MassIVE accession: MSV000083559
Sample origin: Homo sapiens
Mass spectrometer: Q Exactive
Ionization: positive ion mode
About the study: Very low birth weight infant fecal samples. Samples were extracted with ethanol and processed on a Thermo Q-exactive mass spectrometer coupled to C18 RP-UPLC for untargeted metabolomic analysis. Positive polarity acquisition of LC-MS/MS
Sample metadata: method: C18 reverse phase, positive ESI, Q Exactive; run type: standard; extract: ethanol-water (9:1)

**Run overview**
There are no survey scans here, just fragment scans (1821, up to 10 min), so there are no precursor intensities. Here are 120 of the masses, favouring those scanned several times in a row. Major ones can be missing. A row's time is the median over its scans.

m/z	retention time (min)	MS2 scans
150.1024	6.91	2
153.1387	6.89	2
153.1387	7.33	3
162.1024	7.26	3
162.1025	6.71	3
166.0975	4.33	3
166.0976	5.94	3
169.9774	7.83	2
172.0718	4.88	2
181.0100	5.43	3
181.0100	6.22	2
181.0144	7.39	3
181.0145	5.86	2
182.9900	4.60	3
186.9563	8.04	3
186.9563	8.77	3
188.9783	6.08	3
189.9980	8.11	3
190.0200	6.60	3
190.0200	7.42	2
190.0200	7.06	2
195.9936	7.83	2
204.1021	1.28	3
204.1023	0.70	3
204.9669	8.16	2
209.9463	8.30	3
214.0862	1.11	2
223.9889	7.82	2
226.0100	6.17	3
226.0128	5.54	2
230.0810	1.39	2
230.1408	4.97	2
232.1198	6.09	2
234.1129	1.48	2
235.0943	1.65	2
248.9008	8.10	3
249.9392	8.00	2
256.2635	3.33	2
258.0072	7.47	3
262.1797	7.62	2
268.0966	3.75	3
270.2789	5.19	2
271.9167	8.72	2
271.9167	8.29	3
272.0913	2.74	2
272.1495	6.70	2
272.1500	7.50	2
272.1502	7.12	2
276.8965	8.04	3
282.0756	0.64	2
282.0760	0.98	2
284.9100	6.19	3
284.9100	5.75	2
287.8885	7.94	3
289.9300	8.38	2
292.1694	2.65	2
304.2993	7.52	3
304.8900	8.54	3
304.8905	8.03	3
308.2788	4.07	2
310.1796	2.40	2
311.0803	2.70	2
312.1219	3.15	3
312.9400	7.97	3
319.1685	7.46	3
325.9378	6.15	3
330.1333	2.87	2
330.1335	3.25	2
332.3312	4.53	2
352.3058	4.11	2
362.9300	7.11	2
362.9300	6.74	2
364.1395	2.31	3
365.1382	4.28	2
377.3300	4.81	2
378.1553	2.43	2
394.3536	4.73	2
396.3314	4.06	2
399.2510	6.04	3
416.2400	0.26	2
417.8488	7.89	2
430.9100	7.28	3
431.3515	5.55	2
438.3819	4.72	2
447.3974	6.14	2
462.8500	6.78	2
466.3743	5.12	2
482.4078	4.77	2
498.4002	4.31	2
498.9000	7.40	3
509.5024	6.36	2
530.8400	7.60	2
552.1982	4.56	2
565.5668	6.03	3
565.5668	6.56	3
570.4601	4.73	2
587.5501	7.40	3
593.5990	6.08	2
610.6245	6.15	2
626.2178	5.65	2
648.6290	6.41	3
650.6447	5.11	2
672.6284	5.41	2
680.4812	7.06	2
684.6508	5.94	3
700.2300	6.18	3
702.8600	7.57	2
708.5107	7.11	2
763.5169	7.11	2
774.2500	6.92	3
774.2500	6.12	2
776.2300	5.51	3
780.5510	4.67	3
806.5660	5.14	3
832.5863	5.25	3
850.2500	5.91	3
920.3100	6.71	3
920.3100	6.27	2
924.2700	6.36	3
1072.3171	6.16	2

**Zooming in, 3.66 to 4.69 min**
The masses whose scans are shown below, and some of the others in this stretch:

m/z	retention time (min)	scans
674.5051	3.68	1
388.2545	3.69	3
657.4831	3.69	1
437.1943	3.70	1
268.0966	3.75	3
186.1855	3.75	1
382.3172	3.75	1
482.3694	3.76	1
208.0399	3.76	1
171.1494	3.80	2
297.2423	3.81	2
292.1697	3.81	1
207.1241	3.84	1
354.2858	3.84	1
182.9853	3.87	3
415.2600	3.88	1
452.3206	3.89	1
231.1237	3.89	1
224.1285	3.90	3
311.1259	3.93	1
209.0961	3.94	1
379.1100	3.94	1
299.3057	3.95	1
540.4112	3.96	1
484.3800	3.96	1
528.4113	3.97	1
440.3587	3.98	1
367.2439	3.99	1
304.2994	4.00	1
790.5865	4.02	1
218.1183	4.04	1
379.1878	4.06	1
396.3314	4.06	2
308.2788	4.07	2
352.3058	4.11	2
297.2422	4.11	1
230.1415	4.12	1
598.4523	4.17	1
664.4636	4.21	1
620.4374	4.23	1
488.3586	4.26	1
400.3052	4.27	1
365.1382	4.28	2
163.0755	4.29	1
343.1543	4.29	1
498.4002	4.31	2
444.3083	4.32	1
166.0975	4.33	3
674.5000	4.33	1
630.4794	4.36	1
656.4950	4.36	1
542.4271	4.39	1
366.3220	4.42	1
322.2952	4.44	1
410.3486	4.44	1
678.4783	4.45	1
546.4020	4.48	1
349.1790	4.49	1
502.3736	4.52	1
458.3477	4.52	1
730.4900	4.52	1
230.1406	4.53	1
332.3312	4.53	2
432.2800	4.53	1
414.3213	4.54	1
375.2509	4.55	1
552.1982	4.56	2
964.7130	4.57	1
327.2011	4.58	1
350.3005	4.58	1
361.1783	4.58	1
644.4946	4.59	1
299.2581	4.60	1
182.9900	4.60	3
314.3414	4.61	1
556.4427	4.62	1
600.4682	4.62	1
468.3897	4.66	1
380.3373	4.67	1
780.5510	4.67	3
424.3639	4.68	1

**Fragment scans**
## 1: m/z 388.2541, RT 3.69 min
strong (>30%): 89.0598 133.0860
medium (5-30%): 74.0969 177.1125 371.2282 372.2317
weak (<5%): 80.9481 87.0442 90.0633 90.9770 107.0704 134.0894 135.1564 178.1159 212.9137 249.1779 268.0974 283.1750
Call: Likely Octaethylene glycol, OCCOCCOCCOCCOCCOCCOCCOCCO (C16H34O9, [M+NH4]+). Class: Organooxygen compounds.
Peak assignments:
89.0598: C4H9O2+ from *CCOCCO
133.0860: C6H13O3+ from *CCOCCOCCO
177.1125: C8H17O4+ from *CCOCCOCCOCCO
371.2282: C16H35O9+ (NH3 lost)
Candidates for C16H34O9 [M+NH4]+, with the chance of each:
0.89 Octaethylene glycol, OCCOCCOCCOCCOCCOCCOCCOCCO
0.11 other

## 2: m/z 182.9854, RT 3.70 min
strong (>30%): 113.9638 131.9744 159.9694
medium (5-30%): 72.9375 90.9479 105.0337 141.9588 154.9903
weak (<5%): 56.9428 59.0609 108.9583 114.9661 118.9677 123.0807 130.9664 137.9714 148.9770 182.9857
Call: Likely inorganic or metal-containing ion.

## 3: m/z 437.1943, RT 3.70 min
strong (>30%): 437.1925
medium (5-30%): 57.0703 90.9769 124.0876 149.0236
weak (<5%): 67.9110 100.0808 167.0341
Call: Best ion formula, uncertain: C24H30NaO6+. This scan alone may not settle the call.
Peak assignments:
57.0703: C4H9+
149.0236: C8H5O3+
167.0341: C8H7O4+
437.1925: precursor

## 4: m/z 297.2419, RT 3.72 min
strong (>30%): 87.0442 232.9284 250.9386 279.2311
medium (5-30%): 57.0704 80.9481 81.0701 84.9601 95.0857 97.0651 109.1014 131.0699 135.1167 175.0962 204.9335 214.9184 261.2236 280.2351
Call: C18H33O3+; most likely C18H32O3 as [M+H]+. No structure assigned.
Peak assignments:
57.0704: C4H9+
81.0701: C6H9+
87.0442: C4H7O2+
95.0857: C7H11+
97.0651: C6H9O+
109.1014: C8H13+
131.0699: C6H11O3+
135.1167: C10H15+
261.2236: C18H29O+ (2 H2O lost)
279.2311: C18H31O2+ (H2O lost)

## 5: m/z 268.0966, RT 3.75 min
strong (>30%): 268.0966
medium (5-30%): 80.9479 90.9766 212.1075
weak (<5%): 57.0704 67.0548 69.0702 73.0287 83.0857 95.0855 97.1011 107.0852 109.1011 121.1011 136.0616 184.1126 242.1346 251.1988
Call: Best ion formula, uncertain: C16H14NO3+.

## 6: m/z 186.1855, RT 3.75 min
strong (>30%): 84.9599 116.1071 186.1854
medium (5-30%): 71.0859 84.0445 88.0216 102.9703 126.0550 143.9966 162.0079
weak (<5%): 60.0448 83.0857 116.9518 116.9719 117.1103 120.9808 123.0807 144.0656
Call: C11H24NO+; most likely C11H23NO as [M+H]+. No structure assigned.

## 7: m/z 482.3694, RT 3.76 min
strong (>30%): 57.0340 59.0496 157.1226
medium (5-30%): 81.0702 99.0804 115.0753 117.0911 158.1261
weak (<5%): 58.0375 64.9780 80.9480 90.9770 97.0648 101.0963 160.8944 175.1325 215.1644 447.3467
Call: C24H52NO8+; most likely C24H48O8 as [M+NH4]+. No structure assigned. Class: Organooxygen compounds.
Peak assignments:
57.0340: C3H5O+
59.0496: C3H7O+
81.0702: C6H9+
99.0804: C6H11O+
101.0963: C6H13O+
115.0753: C6H11O2+
117.0911: C6H13O2+
157.1226: C9H17O2+
215.1644: C12H23O3+
Candidates for C24H48O8 [M+NH4]+, with the chance of each:
0.22 C=CCOCC(C)OCC(C)OCC(C)OCC(C)OCC(C)OCC(C)OCC(C)O (in silico)
0.78 other

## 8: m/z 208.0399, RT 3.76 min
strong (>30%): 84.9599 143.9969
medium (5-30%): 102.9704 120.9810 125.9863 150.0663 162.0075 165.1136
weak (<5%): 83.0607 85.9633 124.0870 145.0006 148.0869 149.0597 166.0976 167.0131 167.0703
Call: Probably not a sample metabolite as such: calcium adduct ion, CaC7H10N3O2+.

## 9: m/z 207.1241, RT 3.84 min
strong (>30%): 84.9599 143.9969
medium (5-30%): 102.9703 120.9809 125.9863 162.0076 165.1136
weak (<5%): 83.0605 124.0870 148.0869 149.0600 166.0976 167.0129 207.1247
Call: Best ion formula, uncertain: C10H15N4O+. This spectrum alone may not be enough to confirm it. Much of the strong signal is not assigned to this ion.

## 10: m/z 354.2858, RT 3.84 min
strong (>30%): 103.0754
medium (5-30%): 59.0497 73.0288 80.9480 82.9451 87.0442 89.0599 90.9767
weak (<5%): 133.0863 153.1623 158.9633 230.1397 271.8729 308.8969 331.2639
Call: C17H40NO6+; most likely C17H36O6 as [M+NH4]+. No structure assigned. Class: Organooxygen compounds.
Peak assignments:
59.0497: C3H7O+
73.0288: C3H5O2+
87.0442: C4H7O2+
89.0599: C4H9O2+
103.0754: C5H11O2+
133.0863: C6H13O3+
Candidates for C17H36O6 [M+NH4]+, with the chance of each:
0.15 CCCCCCOCCOCCOCCOCCOCCOC
0.85 other

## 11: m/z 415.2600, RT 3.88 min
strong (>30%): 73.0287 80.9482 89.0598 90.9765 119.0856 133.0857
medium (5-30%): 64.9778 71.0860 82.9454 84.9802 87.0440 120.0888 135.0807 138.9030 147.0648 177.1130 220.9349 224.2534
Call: Tentative formulas, best first: C22H40O5P+ 0.26. Small ions: 119.0856 C9H11+, 89.0598 C4H9O2+, 87.0440 C4H7O2+, 73.0287 C3H5O2+, 71.0860 C5H11+. Commonly read as 89.0598 (polyethylene glycol unit), though other structures fit.

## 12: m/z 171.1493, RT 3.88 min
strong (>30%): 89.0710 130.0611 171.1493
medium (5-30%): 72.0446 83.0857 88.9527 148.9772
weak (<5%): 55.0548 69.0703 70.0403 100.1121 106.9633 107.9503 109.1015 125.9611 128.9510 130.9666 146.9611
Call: C9H19N2O+; most likely C9H18N2O as [M+H]+. No structure assigned. Much of the strong signal is not assigned to this ion.

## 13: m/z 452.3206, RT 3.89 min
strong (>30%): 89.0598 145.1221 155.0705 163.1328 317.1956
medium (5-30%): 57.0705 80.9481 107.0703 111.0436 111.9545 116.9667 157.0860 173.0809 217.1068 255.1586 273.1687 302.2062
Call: [M+NH4]+ of C22H42O8; best candidate, uncertain: Bis[2-(2-butoxyethoxy)ethyl] hexandioate, CCCCOCCOCCOC(=O)CCCCC(=O)OCCOCCOCCCC.
Peak assignments:
57.0705: C4H9+
89.0598: C4H9O2+
107.0703: C4H11O3+
111.0436: C6H7O2+
145.1221: C8H17O2+
155.0705: C8H11O3+
157.0860: C8H13O3+
163.1328: C8H19O3+
173.0809: C8H13O4+
217.1068: C10H17O5+
Candidates for C22H42O8 [M+NH4]+, with the chance of each:
0.70 Bis[2-(2-butoxyethoxy)ethyl] hexandioate, CCCCOCCOCCOC(=O)CCCCC(=O)OCCOCCOCCCC
0.03 bis[2-(2-butoxyethoxy)ethyl] 2-propylpropanedioate, CCCCOCCOCCOC(=O)C(CCC)C(=O)OCCOCCOCCCC
0.27 other

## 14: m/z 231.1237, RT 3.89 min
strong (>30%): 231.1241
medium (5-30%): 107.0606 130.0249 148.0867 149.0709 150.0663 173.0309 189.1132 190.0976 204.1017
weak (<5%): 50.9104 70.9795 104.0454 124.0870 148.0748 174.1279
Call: Best ion formula, uncertain: C12H15N4O+. This spectrum alone may not be enough to confirm it.
Peak assignments:
107.0606: C6H7N2+
124.0870: C6H10N3+
148.0748: C9H10NO+ (C3H5N3 lost)
148.0867: C8H10N3+ (C4H5NO lost)
149.0709: C8H9N2O+ (C4H6N2 lost)
150.0663: C7H8N3O+ (C5H7N lost)
189.1132: C10H13N4+ (C2H2O lost)
190.0976: C10H12N3O+ (C2H3N lost)
231.1241: precursor

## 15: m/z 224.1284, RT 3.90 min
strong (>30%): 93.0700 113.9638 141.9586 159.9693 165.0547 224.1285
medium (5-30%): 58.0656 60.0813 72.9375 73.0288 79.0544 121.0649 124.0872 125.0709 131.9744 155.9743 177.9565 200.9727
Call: Best ion formula, uncertain: C12H18NO3+. Much of the strong signal is not assigned to this ion.

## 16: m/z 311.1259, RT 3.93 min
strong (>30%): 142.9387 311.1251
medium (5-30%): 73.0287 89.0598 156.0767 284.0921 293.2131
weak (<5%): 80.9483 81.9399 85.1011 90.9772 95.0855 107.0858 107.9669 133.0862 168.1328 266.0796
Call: Best ion formula, uncertain: C19H19O4+. This spectrum alone may not be enough to confirm it. Much of the strong signal is not assigned to this ion.

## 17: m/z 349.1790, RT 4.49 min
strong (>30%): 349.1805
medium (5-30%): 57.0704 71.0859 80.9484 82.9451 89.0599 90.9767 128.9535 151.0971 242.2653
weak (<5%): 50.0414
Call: Small ions: 89.0599 C4H9O2+, 71.0859 C5H11+, 57.0704 C4H9+. Commonly read as 89.0599 (polyethylene glycol unit), though other structures fit.

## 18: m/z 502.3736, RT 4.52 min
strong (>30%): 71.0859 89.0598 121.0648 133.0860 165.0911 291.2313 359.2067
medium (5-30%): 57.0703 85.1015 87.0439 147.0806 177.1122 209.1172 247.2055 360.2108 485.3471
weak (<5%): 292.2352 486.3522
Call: C27H52NO7+; most likely C27H48O7 as [M+NH4]+. No structure assigned. Class: Benzene and substituted derivatives.
Peak assignments:
57.0703: C4H9+
71.0859: C5H11+
85.1015: C6H13+
87.0439: C4H7O2+
121.0648: C8H9O+
147.0806: C10H11O+
165.0911: C10H13O2+
209.1172: C12H17O3+
247.2055: C17H27O+
359.2067: C18H31O7+
485.3471: C27H49O7+ (NH3 lost)
Candidates for C27H48O7 [M+NH4]+, with the chance of each:
0.21 CCCCCCC(C)(C)c1ccc(OCCOCCOCCOCCOCCOCCO)cc1
0.14 CCCCCCCCCc1ccc(OCCOCCOCCOCCOCCOCCO)cc1
0.65 other

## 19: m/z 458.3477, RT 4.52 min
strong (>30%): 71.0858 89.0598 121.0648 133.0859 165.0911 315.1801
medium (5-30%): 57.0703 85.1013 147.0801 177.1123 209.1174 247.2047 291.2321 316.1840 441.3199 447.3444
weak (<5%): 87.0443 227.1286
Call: C25H48NO6+; most likely C25H44O6 as [M+NH4]+. No structure assigned. Class: Benzene and substituted derivatives.
Peak assignments:
57.0703: C4H9+
71.0858: C5H11+
85.1013: C6H13+
121.0648: C8H9O+
147.0801: C10H11O+
165.0911: C10H13O2+
209.1174: C12H17O3+
227.1286: C12H19O4+
247.2047: C17H27O+
315.1801: C16H27O6+
441.3199: C25H45O6+ (NH3 lost)
Candidates for C25H44O6 [M+NH4]+, with the chance of each:
0.28 CCCCCCC(C)(C)c1ccc(OCCOCCOCCOCCOCCO)cc1
0.14 CCCCCCCCCc1ccc(OCCOCCOCCOCCOCCO)cc1
0.58 other

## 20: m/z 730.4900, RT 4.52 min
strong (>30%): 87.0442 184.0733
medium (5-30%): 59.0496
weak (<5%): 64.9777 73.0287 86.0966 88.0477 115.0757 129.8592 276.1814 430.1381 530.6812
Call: Tentative formulas, best first: C42H68NO9+ 0.15. Small ions: 87.0442 C4H7O2+, 59.0496 C3H7O+.

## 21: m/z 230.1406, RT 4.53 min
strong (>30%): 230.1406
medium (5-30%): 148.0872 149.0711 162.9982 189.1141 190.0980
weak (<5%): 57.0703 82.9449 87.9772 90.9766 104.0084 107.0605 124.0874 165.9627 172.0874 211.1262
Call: Best ion formula, uncertain: C12H16N5+.

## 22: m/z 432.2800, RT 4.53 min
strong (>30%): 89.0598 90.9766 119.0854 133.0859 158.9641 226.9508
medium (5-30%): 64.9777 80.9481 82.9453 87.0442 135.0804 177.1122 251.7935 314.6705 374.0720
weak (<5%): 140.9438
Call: Likely Nonaethylene glycol, OCCOCCOCCOCCOCCOCCOCCOCCOCCO (C18H38O10, [M+NH4]+). This scan alone may not settle the call.
Peak assignments:
87.0442: C4H7O2+
89.0598: C4H9O2+ from *CCOCCO
119.0854: C9H11+
133.0859: C6H13O3+ from *CCOCCOCCO
135.0804: C9H11O+
177.1122: C8H17O4+ from *CCOCCOCCOCCO
Candidates for C18H38O10 [M+NH4]+, with the chance of each:
0.73 Nonaethylene glycol, OCCOCCOCCOCCOCCOCCOCCOCCOCCO
0.27 other

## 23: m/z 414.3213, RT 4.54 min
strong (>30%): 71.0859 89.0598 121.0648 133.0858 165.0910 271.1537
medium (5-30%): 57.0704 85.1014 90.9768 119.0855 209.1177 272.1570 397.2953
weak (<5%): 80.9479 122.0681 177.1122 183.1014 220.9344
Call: [M+NH4]+ of C23H40O5; a weak lead is nonoxynol 4, CCCCCCCCCc1ccc(OCCOCCOCCOCCO)cc1 or something close to it.
Peak assignments:
57.0704: C4H9+
71.0859: C5H11+
85.1014: C6H13+
119.0855: C9H11+
121.0648: C8H9O+
165.0910: C10H13O2+
183.1014: C10H15O3+
209.1177: C12H17O3+
271.1537: C14H23O5+
397.2953: C23H41O5+ (NH3 lost)

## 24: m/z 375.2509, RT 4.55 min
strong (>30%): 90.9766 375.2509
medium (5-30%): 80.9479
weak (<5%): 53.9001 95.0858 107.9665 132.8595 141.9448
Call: Best ion formula, uncertain: C23H35O4+. May be an in-source fragment.

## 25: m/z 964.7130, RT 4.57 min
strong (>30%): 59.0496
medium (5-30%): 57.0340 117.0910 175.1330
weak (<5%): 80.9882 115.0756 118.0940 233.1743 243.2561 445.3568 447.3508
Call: Likely CC(O)COC(C)COC(C)COC(C)COC(C)COC(C)COC(C)COC(C)COC(C)COC(C)COC(C)COC(C)COC(C)COC(C)COC(C)COC(C)CO (C48H98O17, [M+NH4]+). Class: Organooxygen compounds.
Peak assignments:
57.0340: C3H5O+
59.0496: C3H7O+
117.0910: C6H13O2+
175.1330: C9H19O3+
Candidates for C48H98O17 [M+NH4]+, with the chance of each:
0.74 CC(O)COC(C)COC(C)COC(C)COC(C)COC(C)COC(C)COC(C)COC(C)COC(C)COC(C)COC(C)COC(C)COC(C)COC(C)COC(C)CO
0.26 other

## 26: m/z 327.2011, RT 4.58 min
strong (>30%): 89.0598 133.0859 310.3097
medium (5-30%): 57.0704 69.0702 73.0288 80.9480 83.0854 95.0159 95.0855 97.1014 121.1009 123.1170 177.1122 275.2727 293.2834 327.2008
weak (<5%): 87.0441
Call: [M+H]+ of C14H30O8; a weak lead is heptaethylene glycol, OCCOCCOCCOCCOCCOCCOCCO or something close to it.
Peak assignments:
57.0704: C4H9+
69.0702: C5H9+
73.0288: C3H5O2+
83.0854: C6H11+
89.0598: C4H9O2+
95.0855: C7H11+
97.1014: C7H13+
121.1009: C9H13+
123.1170: C9H15+
133.0859: C6H13O3+
177.1122: C8H17O4+
327.2008: precursor
Candidates for C14H30O8 [M+H]+, with the chance of each:
0.49 heptaethylene glycol, OCCOCCOCCOCCOCCOCCOCCO
0.51 other

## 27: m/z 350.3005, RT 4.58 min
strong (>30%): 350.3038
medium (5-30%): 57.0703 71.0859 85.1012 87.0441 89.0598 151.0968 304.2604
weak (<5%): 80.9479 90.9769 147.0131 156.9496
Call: Best ion formula, uncertain: C20H41NNaO2+.
Peak assignments:
57.0703: C4H9+
71.0859: C5H11+
85.1012: C6H13+
87.0441: C4H7O2+
304.2604: C18H35NNaO+ (C2H6O lost)
350.3038: precursor
Candidates for C20H41NO2 [M+Na]+, with the chance of each:
0.18 NAE 18:0, CCCCCCCCCCCCCCCCCC(=O)NCCO
0.82 other

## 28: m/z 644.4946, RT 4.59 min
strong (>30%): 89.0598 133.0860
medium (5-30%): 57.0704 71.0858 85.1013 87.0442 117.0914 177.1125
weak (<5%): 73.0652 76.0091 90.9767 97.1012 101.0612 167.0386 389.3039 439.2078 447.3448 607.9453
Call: [M+NH4]+ of C32H66O11; a weak lead is CCCCCCCCCCCCOCCOCCOCCOCCOCCOCCOCCOCCOCCOCCO or something close to it. Class: Organooxygen compounds.
Peak assignments:
57.0704: C4H9+
71.0858: C5H11+
85.1013: C6H13+
87.0442: C4H7O2+
89.0598: C4H9O2+
97.1012: C7H13+
117.0914: C6H13O2+
133.0860: C6H13O3+
177.1125: C8H17O4+

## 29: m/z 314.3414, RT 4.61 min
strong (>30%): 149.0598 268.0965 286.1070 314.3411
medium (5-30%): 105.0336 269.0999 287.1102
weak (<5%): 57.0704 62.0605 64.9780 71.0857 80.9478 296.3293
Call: Best ion formula, uncertain: C20H44NO+. This spectrum alone may not be enough to confirm it. Much of the strong signal is not assigned to this ion.

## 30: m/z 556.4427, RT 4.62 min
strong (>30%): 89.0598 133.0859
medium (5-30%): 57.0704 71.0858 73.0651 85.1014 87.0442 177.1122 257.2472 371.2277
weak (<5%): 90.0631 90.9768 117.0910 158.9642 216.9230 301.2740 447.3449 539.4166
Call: [M+NH4]+ of C28H58O9; probably Octaethylene glycol monododecyl ether, CCCCCCCCCCCCOCCOCCOCCOCCOCCOCCOCCOCCO or a near isomer. Class: Organooxygen compounds.
Peak assignments:
57.0704: C4H9+
71.0858: C5H11+
73.0651: C4H9O+
85.1014: C6H13+
87.0442: C4H7O2+
89.0598: C4H9O2+
117.0910: C6H13O2+
133.0859: C6H13O3+
177.1122: C8H17O4+
257.2472: C16H33O2+
371.2277: C16H35O9+
539.4166: C28H59O9+ (NH3 lost)

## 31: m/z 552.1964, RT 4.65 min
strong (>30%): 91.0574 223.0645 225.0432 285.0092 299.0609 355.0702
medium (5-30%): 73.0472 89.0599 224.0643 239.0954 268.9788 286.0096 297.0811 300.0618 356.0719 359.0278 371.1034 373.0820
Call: Likely siloxane background ion.

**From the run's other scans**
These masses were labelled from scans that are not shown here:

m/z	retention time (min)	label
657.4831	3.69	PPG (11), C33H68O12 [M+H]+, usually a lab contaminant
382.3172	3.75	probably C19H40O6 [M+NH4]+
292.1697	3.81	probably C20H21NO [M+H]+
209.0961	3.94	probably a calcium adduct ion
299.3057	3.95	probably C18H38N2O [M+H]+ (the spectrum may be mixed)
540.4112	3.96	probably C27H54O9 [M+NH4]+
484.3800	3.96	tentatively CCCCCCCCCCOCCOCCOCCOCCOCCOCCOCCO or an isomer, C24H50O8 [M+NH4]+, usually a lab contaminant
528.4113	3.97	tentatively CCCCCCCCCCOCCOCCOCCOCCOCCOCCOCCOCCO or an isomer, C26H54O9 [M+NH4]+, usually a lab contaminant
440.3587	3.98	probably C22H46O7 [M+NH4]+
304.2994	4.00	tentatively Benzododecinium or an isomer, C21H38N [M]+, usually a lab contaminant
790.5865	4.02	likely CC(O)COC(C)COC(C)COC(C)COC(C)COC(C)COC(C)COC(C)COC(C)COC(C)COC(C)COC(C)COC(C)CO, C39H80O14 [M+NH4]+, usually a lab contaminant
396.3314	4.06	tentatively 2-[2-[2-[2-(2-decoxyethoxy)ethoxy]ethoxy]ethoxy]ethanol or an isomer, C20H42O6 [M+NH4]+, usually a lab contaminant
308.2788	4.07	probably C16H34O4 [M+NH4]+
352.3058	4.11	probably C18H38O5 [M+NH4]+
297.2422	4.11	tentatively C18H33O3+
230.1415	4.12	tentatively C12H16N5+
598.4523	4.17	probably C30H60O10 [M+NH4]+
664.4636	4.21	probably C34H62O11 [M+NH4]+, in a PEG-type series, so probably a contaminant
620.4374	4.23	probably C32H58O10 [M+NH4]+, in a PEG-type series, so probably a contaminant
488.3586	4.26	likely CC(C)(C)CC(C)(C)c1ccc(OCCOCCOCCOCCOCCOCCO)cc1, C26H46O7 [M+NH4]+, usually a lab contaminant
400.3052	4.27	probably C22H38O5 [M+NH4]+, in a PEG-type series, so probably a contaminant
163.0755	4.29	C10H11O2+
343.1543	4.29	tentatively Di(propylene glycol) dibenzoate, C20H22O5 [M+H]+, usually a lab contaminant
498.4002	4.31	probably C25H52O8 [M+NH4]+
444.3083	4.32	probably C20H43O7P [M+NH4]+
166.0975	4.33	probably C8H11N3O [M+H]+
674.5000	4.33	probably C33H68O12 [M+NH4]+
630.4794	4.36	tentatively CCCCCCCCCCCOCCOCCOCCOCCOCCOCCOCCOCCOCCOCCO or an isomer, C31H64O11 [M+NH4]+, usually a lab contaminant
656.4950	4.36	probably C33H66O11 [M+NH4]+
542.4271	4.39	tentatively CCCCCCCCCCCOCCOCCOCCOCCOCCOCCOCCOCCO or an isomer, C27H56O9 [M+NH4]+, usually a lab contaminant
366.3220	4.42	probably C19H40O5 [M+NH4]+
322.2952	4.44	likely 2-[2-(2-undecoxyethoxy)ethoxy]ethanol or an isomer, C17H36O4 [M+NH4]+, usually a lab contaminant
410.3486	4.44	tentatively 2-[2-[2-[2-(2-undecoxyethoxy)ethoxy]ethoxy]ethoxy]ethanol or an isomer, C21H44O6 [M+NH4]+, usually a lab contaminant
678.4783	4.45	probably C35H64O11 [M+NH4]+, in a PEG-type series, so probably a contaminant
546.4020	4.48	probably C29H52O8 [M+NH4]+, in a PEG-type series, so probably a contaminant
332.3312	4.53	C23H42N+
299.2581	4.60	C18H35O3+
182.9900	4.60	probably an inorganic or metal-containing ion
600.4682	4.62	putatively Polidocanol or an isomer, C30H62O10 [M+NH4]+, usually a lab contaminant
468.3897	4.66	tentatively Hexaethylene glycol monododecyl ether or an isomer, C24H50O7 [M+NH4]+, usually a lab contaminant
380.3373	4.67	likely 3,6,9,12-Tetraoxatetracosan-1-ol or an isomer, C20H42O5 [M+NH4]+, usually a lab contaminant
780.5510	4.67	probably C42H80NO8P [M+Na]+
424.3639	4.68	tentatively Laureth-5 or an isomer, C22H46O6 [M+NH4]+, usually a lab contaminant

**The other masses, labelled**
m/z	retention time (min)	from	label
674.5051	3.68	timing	probably [M+NH4]+ of the molecule that gives 657.4831 (PPG (11)), usually a lab contaminant
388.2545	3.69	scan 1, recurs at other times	likely Octaethylene glycol, C16H34O9 [M+NH4]+, usually a lab contaminant (perhaps background, or a peak's tail)
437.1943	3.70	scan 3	tentatively C24H30NaO6+
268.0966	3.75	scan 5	tentatively C16H14NO3+
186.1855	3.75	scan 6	probably C11H23NO [M+H]+
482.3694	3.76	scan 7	probably C24H48O8 [M+NH4]+
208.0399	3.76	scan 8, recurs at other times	probably a calcium adduct ion (perhaps background, or a peak's tail)
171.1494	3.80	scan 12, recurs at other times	probably C9H18N2O [M+H]+ (the spectrum may be mixed) (perhaps background, or a peak's tail)
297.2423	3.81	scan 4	probably C18H32O3 [M+H]+
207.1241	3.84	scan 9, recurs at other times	tentatively C10H15N4O+ (the spectrum may be mixed) (perhaps background, or a peak's tail)
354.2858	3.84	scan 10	probably C17H36O6 [M+NH4]+
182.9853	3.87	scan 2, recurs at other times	probably an inorganic or metal-containing ion (perhaps background, or a peak's tail)
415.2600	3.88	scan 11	not assigned
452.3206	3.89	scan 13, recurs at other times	tentatively Bis[2-(2-butoxyethoxy)ethyl] hexandioate, C22H42O8 [M+NH4]+, usually a lab contaminant (perhaps background, or a peak's tail)
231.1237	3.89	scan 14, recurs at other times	tentatively C12H15N4O+ (perhaps background, or a peak's tail)
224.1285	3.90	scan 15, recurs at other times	tentatively C12H18NO3+ (the spectrum may be mixed) (perhaps background, or a peak's tail)
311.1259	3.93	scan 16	tentatively C19H19O4+ (the spectrum may be mixed)
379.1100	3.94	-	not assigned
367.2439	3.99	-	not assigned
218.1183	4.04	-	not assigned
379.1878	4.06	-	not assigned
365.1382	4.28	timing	probably [M+Na]+ of the molecule that gives 343.1543 (tentatively Di(propylene glycol) dibenzoate), usually a lab contaminant
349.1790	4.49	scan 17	not assigned
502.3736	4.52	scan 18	probably C27H48O7 [M+NH4]+, in a PEG-type series, so probably a contaminant
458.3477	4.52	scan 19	probably C25H44O6 [M+NH4]+, in a PEG-type series, so probably a contaminant
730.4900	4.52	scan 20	not assigned
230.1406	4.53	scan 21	tentatively C12H16N5+
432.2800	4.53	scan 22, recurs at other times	likely Nonaethylene glycol, C18H38O10 [M+NH4]+, usually a lab contaminant (perhaps background, or a peak's tail)
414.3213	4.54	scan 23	tentatively nonoxynol 4 or an isomer, C23H40O5 [M+NH4]+, usually a lab contaminant
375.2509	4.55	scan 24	tentatively C23H35O4+
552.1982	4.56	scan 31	probably a siloxane background ion
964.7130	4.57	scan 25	likely CC(O)COC(C)COC(C)COC(C)COC(C)COC(C)COC(C)COC(C)COC(C)COC(C)COC(C)COC(C)COC(C)COC(C)COC(C)COC(C)CO, C48H98O17 [M+NH4]+, usually a lab contaminant
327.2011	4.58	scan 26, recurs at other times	tentatively heptaethylene glycol or an isomer, C14H30O8 [M+H]+, usually a lab contaminant (perhaps background, or a peak's tail)
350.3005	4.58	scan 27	tentatively C20H41NNaO2+
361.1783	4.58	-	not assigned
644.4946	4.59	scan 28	tentatively CCCCCCCCCCCCOCCOCCOCCOCCOCCOCCOCCOCCOCCOCCO or an isomer, C32H66O11 [M+NH4]+, usually a lab contaminant
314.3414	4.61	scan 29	tentatively C20H44NO+ (the spectrum may be mixed)
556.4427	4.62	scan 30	likely Octaethylene glycol monododecyl ether or an isomer, C28H58O9 [M+NH4]+, usually a lab contaminant

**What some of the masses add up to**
- At 3.69 min, 2 masses probably come from one molecule, PPG (11) (C33H68O12), usually a lab contaminant: 657.4831 [M+H]+ and 674.5051 [M+NH4]+.
- At 4.29 min, 2 masses probably come from one molecule, tentatively Di(propylene glycol) dibenzoate (C20H22O5), usually a lab contaminant: 343.1543 [M+H]+ and 365.1382 [M+Na]+.